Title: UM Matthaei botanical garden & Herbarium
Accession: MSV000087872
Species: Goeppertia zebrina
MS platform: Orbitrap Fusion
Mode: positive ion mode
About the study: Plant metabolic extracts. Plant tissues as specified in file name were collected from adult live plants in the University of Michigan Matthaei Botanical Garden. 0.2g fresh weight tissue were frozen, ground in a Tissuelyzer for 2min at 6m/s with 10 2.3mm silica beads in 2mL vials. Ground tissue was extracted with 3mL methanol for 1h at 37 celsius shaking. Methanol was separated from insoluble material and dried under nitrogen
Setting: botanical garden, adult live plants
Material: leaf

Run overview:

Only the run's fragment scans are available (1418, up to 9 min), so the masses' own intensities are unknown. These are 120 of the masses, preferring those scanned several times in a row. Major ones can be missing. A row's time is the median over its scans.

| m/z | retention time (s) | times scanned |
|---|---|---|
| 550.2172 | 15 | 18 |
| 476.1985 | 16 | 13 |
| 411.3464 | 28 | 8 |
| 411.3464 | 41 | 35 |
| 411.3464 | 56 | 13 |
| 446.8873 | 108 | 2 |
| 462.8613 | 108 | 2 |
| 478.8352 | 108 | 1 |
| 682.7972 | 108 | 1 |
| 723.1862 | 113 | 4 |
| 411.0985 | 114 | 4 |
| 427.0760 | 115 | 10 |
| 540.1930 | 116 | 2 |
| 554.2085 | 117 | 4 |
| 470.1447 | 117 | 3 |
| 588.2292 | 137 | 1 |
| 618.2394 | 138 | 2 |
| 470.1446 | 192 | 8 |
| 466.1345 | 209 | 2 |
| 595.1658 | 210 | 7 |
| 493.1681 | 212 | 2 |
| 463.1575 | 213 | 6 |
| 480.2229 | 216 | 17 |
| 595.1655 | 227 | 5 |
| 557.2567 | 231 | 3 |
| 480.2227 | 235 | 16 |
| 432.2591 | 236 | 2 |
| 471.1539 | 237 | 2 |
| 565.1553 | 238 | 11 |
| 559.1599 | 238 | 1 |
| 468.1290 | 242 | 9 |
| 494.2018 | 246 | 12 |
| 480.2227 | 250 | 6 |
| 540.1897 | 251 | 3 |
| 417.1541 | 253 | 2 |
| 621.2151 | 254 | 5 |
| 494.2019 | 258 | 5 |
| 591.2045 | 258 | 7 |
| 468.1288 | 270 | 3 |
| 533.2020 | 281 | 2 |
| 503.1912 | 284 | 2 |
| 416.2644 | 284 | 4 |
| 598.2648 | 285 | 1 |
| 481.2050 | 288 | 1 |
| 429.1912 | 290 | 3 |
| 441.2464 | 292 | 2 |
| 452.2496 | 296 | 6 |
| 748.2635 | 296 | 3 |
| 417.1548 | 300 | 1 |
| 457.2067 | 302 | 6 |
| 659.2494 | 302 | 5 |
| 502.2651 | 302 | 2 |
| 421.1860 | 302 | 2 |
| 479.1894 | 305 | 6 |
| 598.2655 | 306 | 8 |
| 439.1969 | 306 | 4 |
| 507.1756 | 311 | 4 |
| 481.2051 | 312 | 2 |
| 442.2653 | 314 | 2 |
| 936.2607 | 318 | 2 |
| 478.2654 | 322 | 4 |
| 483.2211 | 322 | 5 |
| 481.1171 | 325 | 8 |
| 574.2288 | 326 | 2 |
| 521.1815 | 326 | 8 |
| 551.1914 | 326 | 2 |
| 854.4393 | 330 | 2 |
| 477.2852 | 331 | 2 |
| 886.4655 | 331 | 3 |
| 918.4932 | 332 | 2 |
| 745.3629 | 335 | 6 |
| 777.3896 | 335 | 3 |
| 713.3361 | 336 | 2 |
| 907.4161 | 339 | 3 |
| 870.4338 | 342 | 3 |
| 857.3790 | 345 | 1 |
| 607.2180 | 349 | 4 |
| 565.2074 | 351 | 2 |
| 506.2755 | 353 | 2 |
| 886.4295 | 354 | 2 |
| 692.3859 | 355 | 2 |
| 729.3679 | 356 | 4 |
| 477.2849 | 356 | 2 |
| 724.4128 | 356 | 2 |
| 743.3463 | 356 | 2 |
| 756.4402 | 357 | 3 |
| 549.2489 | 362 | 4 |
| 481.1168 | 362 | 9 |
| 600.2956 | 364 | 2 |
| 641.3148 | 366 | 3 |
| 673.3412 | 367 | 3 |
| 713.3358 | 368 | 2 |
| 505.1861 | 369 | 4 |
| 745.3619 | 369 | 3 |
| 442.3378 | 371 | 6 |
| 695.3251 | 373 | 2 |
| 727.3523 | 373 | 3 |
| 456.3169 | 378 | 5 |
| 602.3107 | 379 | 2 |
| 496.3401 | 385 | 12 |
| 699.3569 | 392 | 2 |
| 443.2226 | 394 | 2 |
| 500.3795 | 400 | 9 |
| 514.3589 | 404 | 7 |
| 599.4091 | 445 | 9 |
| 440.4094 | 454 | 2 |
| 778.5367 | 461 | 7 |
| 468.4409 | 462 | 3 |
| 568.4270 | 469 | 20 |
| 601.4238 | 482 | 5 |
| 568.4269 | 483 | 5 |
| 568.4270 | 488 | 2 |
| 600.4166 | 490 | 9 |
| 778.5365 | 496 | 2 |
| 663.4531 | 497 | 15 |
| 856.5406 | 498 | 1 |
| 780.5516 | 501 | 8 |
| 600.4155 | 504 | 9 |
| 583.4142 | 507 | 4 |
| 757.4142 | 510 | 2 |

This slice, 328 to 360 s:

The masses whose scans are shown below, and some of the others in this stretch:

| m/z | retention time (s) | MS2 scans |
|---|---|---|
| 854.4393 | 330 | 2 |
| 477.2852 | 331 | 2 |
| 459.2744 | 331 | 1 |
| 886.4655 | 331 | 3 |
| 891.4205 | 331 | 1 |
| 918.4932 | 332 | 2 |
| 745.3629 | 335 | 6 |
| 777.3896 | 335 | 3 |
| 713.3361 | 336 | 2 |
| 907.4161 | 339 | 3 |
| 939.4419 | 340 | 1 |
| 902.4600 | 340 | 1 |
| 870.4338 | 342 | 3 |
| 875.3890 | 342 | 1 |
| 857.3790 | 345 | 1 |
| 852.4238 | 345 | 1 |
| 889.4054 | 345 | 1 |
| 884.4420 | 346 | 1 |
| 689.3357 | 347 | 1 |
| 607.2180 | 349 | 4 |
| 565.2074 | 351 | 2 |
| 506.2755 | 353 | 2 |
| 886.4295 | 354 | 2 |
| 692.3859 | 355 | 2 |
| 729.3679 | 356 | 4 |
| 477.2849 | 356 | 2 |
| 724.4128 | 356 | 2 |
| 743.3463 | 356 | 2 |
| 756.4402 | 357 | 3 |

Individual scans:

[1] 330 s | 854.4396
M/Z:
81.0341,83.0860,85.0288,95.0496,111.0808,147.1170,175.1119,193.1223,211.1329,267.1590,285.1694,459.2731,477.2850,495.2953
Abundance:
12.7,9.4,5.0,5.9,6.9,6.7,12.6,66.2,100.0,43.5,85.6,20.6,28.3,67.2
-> Best ion formula, uncertain: C39H68NO19+. Estimated probability 0.68.
Peak assignments:
495.2953: C27H43O8+
477.2850: C27H41O7+
459.2731: C27H39O6+
285.1694: C15H25O5+
267.1590: C15H23O4+
211.1329: C12H19O3+
193.1223: C12H17O2+
175.1119: C12H15O+
147.1170: C11H15+
111.0808: C7H11O+
95.0496: C6H7O+
85.0288: C4H5O2+
83.0860: C6H11+
81.0341: C5H5O+

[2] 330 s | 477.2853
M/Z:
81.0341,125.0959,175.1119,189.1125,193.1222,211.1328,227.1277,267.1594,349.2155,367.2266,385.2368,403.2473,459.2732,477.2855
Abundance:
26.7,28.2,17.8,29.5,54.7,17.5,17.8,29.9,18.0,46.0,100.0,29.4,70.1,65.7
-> Composition C27H41O7+; not identified further. Estimated probability 0.99.
Peak assignments:
477.2855: C27H41O7+ precursor
459.2732: C27H39O6+
403.2473: C24H35O5+
385.2368: C24H33O4+
367.2266: C24H31O3+
349.2155: C24H29O2+
267.1594: C15H23O4+
227.1277: C12H19O4+
211.1328: C12H19O3+
193.1222: C12H17O2+
189.1125: C9H17O4+
175.1119: C12H15O+
125.0959: C8H13O+
81.0341: C5H5O+

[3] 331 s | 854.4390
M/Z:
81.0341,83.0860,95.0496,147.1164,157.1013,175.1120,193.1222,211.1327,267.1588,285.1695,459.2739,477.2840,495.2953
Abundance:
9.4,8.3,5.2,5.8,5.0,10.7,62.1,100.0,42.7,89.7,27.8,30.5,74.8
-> Best ion formula, uncertain: C39H68NO19+. Estimated probability 0.68.
Peak assignments:
495.2953: C27H43O8+
477.2840: C27H41O7+
459.2739: C27H39O6+
285.1695: C15H25O5+
267.1588: C15H23O4+
211.1327: C12H19O3+
193.1222: C12H17O2+
175.1120: C12H15O+
157.1013: C12H13+
147.1164: C11H15+
95.0496: C6H7O+
83.0860: C6H11+
81.0341: C5H5O+

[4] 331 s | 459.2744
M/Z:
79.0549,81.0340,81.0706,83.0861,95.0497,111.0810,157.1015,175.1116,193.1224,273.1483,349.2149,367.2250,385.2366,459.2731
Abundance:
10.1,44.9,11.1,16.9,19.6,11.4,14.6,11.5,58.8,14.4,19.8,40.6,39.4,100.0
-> Composition C27H39O6+; not identified further. Estimated probability 0.96.
Peak assignments:
459.2731: C27H39O6+ precursor
385.2366: C24H33O4+
349.2149: C24H29O2+
273.1483: C17H21O3+
193.1224: C12H17O2+
175.1116: C12H15O+
157.1015: C12H13+
111.0810: C7H11O+
95.0497: C6H7O+
83.0861: C6H11+
81.0706: C6H9+
81.0340: C5H5O+
79.0549: C6H7+

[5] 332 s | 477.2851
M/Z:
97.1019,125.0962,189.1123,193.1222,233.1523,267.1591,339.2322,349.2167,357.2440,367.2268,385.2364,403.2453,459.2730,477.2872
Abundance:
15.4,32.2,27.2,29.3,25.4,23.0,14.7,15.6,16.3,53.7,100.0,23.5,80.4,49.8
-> Composition C27H41O7+; not identified further. Estimated probability 0.99.
Peak assignments:
477.2872: C27H41O7+ precursor
459.2730: C27H39O6+
385.2364: C24H33O4+
367.2268: C24H31O3+
357.2440: C23H33O3+
349.2167: C24H29O2+
339.2322: C23H31O2+
267.1591: C15H23O4+
193.1222: C12H17O2+
189.1123: C9H17O4+
125.0962: C8H13O+
97.1019: C7H13+

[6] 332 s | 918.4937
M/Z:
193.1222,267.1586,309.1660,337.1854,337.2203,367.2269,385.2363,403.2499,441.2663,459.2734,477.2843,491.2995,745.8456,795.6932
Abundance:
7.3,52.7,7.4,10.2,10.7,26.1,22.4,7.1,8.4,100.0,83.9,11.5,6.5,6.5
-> Best ion formula, uncertain: C45H74NO18+. The selected precursor is its M+2 isotope peak. Estimated probability 0.57.

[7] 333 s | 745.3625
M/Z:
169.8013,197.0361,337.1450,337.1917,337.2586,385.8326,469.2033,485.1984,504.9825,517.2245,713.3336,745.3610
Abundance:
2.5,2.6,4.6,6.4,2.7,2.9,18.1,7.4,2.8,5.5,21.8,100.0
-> Tentative formulas, best first: C34H58NaO16+ 0.52. Top candidate: [M+Na]+ of C34H58O16. If C34H58NaO16+: fragments: 713.3336 C33H54NaO15+, 517.2245 C22H38NaO12+, 485.1984 C21H34NaO11+, 469.2033 C21H34NaO10+, 337.2586 C17H37O6+, 337.1450 C21H21O4+. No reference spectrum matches.

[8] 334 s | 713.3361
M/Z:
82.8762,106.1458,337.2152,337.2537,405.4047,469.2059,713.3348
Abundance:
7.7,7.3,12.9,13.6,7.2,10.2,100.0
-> Best ion formula, uncertain: C35H53O15+. This ion alone may not settle the call. Estimated probability 0.68.
Peak assignments:
713.3348: C35H53O15+ precursor
469.2059: C23H33O10+
337.2537: C24H33O+
337.2152: C23H29O2+

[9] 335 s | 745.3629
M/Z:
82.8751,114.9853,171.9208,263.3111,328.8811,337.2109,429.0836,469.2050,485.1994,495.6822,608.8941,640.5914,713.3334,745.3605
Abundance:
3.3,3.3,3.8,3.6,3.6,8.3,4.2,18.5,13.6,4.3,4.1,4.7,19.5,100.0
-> Tentative formulas, best first: C43H58N2O3PS2+ 0.19. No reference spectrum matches.

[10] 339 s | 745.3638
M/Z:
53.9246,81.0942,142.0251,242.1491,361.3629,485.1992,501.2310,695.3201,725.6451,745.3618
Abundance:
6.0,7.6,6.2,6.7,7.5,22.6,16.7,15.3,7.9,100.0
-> The ion is best explained as C39H47F2N8O5+.
Peak assignments:
745.3618: C39H47F2N8O5+ precursor
695.3201: C38H42FN7O5+•

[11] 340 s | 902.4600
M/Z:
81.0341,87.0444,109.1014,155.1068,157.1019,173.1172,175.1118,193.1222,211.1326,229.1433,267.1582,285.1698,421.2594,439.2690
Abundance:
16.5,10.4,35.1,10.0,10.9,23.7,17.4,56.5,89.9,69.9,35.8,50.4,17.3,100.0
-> Small ions: 157.1019 C12H13+, 155.1068 C9H15O2+, 109.1014 C8H13+, 87.0444 C4H7O2+, 81.0341 C5H5O+. No formula scored well. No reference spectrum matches.

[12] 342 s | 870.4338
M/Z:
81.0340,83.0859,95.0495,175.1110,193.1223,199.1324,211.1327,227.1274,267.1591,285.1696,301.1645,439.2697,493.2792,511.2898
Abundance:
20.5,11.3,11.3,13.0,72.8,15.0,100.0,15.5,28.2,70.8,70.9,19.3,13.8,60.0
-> Best ion formula, uncertain: C39H68NO20+.
Peak assignments:
511.2898: C27H43O9+
493.2792: C27H41O8+
439.2697: C24H39O7+
301.1645: C15H25O6+
285.1696: C15H25O5+
267.1591: C15H23O4+
227.1274: C12H19O4+
211.1327: C12H19O3+
199.1324: C11H19O3+
193.1223: C12H17O2+
175.1110: C12H15O+
95.0495: C6H7O+
83.0859: C6H11+
81.0340: C5H5O+

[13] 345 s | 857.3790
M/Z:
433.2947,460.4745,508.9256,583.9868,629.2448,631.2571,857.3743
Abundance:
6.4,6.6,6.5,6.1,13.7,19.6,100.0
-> Best ion formula, uncertain: C39H62NaO19+. This ion alone may not settle the call. Estimated probability 0.73.

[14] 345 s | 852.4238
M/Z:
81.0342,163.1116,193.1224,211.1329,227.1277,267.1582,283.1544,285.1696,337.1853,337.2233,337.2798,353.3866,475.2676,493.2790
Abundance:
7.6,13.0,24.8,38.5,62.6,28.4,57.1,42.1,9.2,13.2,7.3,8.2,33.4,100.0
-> Best ion formula, uncertain: C39H66NO19+. Estimated probability 0.74.
Peak assignments:
493.2790: C27H41O8+
475.2676: C27H39O7+
337.2233: C16H33O7+
337.1853: C15H29O8+
285.1696: C15H25O5+
283.1544: C15H23O5+
267.1582: C15H23O4+
227.1277: C12H19O4+
211.1329: C12H19O3+
193.1224: C12H17O2+
163.1116: C11H15O+
81.0342: C5H5O+

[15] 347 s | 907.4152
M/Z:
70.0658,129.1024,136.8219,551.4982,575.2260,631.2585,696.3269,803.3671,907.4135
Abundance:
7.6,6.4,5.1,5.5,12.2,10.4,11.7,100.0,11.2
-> Small ions: 129.1024 C6H13N2O+, 70.0658 C4H8N+. No formula scored well. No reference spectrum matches.

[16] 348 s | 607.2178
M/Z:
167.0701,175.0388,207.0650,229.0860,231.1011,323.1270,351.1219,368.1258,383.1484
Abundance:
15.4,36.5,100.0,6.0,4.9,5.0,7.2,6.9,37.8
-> Tentative formulas, best first: C33H35O11+ 0.75. Top candidate: [M+H]+ of C33H34O11. If C33H35O11+: peaks explained: 383.1484 C22H23O6+, 351.1219 C21H19O5+, 323.1270 C20H19O4+, 231.1011 C14H15O3+, 229.0860 C14H13O3+, 207.0650 C11H11O4+, 175.0388 C10H7O3+, 167.0701 C9H11O3+. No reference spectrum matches.

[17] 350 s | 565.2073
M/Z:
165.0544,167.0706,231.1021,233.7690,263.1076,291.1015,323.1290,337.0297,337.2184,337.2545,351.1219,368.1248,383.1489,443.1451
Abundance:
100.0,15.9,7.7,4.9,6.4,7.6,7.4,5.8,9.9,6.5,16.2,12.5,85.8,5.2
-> Best ion formula, uncertain: C31H33O10+. Estimated probability 0.88.
Peak assignments:
383.1489: C22H23O6+
368.1248: C21H20O6+•
351.1219: C21H19O5+
323.1290: C20H19O4+
291.1015: C19H15O3+
263.1076: C18H15O2+
231.1021: C14H15O3+
167.0706: C9H11O3+
165.0544: C9H9O3+

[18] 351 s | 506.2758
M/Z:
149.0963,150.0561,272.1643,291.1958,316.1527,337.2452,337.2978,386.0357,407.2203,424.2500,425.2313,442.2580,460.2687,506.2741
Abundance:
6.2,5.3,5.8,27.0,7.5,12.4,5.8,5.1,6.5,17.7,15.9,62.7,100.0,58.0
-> Best ion formula, uncertain: C27H40NO8+. Estimated probability 0.69.
Peak assignments:
506.2741: C27H40NO8+ precursor
460.2687: C26H38NO6+
442.2580: C26H36NO5+
425.2313: C26H33O5+
424.2500: C26H34NO4+
407.2203: C26H31O4+
291.1958: C18H27O3+
272.1643: C17H22NO2+
150.0561: C8H8NO2+
149.0963: C10H13O+

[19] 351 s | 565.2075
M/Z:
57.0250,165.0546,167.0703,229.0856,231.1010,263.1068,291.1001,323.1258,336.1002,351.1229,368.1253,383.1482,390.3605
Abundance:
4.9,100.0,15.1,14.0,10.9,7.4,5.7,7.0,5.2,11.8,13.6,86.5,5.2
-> Best ion formula, uncertain: C31H33O10+. Estimated probability 0.88.
Peak assignments:
383.1482: C22H23O6+
368.1253: C21H20O6+•
351.1229: C21H19O5+
263.1068: C18H15O2+
231.1010: C14H15O3+
229.0856: C14H13O3+
167.0703: C9H11O3+
165.0546: C9H9O3+

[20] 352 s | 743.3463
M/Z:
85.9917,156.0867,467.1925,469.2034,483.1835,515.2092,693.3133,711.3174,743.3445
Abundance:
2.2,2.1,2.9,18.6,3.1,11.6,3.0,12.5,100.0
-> Best ion formula, uncertain: C34H56NaO16+. Estimated probability 0.56.
Peak assignments:
743.3445: C34H56NaO16+ precursor
711.3174: C33H52NaO15+
515.2092: C22H36NaO12+
483.1835: C21H32NaO11+
469.2034: C21H34NaO10+
467.1925: C23H31O10+

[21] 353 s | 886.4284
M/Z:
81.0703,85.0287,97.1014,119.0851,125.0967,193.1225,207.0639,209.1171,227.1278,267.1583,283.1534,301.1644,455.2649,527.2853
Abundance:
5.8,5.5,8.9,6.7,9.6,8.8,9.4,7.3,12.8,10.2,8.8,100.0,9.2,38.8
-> Small ions: 125.0967 C8H13O+, 119.0851 C9H11+, 97.1014 C7H13+, 85.0287 C4H5O2+, 81.0703 C6H9+. No formula scored well. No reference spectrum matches.

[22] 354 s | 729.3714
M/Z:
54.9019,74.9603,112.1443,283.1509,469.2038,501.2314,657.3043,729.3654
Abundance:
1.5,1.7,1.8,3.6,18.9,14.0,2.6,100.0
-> Tentative formulas, best first: C40H54N2NaO9+ 0.10. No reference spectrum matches.

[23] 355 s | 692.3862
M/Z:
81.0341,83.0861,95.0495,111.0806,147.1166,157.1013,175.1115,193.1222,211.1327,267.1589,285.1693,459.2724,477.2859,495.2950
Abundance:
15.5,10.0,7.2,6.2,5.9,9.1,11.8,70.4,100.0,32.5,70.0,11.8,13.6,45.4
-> Likely the lipid MGDG 24:4;O4 (C33H54O14, [M+NH4]+). Estimated probability 0.80.
Peak assignments:
495.2950: C27H43O8+
285.1693: C15H25O5+
267.1589: C15H23O4+
211.1327: C12H19O3+
193.1222: C12H17O2+
175.1115: C12H15O+
157.1013: C12H13+
147.1166: C11H15+
111.0806: C7H11O+
95.0495: C6H7O+
83.0861: C6H11+
81.0341: C5H5O+

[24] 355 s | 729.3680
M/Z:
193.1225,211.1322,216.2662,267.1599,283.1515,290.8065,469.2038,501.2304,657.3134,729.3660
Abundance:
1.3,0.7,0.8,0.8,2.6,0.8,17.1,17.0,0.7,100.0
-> Tentative formulas, best first: C34H58NaO15+ 0.20. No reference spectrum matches.

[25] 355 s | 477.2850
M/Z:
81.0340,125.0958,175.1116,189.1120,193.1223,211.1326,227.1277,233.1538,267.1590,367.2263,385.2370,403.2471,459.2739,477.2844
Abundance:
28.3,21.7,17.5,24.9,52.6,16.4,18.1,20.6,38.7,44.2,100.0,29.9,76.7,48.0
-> Composition C27H41O7+; not identified further. Estimated probability 0.99.
Peak assignments:
477.2844: C27H41O7+ precursor
459.2739: C27H39O6+
403.2471: C24H35O5+
385.2370: C24H33O4+
367.2263: C24H31O3+
267.1590: C15H23O4+
233.1538: C15H21O2+
227.1277: C12H19O4+
211.1326: C12H19O3+
193.1223: C12H17O2+
189.1120: C9H17O4+
175.1116: C12H15O+
125.0958: C8H13O+
81.0340: C5H5O+

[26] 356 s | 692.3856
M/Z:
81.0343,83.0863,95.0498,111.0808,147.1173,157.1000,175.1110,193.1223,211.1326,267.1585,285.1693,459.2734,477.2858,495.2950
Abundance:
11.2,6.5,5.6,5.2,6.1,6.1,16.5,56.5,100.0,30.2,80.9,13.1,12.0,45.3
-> Likely the lipid MGDG 24:4;O4 (C33H54O14, [M+NH4]+). Estimated probability 0.80.
Peak assignments:
495.2950: C27H43O8+
285.1693: C15H25O5+
267.1585: C15H23O4+
211.1326: C12H19O3+
193.1223: C12H17O2+
175.1110: C12H15O+
147.1173: C11H15+
111.0808: C7H11O+
95.0498: C6H7O+
83.0863: C6H11+
81.0343: C5H5O+

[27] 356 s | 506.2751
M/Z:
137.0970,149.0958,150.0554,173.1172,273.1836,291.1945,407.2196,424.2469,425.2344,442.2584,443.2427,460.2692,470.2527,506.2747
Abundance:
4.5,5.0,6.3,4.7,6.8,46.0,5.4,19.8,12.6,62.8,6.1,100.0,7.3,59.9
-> Best ion formula, uncertain: C27H40NO8+. Estimated probability 0.69.
Peak assignments:
506.2747: C27H40NO8+ precursor
470.2527: C27H36NO6+
460.2692: C26H38NO6+
443.2427: C26H35O6+
442.2584: C26H36NO5+
425.2344: C26H33O5+
424.2469: C26H34NO4+
291.1945: C18H27O3+
173.1172: C9H17O3+
150.0554: C8H8NO2+
149.0958: C10H13O+
137.0970: C9H13O+

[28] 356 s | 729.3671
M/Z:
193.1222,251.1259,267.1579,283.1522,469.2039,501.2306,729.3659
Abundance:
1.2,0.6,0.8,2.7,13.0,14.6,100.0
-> Tentative formulas, best first: C34H58NaO15+ 0.35. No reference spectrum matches.

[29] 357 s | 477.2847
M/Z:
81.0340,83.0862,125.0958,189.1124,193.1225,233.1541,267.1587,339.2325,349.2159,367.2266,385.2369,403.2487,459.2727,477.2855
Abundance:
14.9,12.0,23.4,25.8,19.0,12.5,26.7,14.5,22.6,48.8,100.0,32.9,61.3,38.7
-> Composition C27H41O7+; not identified further. Estimated probability 0.99.
Peak assignments:
477.2855: C27H41O7+ precursor
459.2727: C27H39O6+
403.2487: C24H35O5+
385.2369: C24H33O4+
367.2266: C24H31O3+
349.2159: C24H29O2+
339.2325: C23H31O2+
267.1587: C15H23O4+
233.1541: C15H21O2+
193.1225: C12H17O2+
189.1124: C9H17O4+
125.0958: C8H13O+
83.0862: C6H11+
81.0340: C5H5O+

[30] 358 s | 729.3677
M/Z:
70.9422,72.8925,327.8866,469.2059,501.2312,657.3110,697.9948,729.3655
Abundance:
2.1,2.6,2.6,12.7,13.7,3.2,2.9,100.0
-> Tentative formulas, best first: C36H57O15+ 0.23. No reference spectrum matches.

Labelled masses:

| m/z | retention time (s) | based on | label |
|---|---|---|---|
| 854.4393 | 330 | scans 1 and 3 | tentatively C39H68NO19+ |
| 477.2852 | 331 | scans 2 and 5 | C27H41O7+ |
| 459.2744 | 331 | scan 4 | C27H39O6+ |
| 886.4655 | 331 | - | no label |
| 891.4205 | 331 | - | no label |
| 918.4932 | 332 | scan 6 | perhaps an isotope peak of C45H74NO18+ |
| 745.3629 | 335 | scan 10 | C39H47F2N8O5+ |
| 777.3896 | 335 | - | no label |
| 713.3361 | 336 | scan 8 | tentatively C35H53O15+ |
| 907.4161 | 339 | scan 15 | no label |
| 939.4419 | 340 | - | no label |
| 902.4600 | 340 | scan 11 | no label |
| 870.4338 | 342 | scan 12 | tentatively C39H68NO20+ |
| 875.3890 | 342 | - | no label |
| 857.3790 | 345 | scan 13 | tentatively C39H62NaO19+ |
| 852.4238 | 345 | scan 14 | tentatively C39H66NO19+ |
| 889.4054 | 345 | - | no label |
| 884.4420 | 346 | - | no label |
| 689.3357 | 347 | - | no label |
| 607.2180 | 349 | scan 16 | no label |
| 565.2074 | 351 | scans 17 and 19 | tentatively C31H33O10+ |
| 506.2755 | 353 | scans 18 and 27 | tentatively C27H40NO8+ |
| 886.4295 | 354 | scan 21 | no label |
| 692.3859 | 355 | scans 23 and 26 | likely MGDG 24:4;O4, C33H54O14 [M+NH4]+ |
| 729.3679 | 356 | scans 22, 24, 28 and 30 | no label |
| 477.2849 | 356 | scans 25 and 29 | C27H41O7+ |
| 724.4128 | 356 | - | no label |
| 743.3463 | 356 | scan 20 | tentatively C34H56NaO16+ |
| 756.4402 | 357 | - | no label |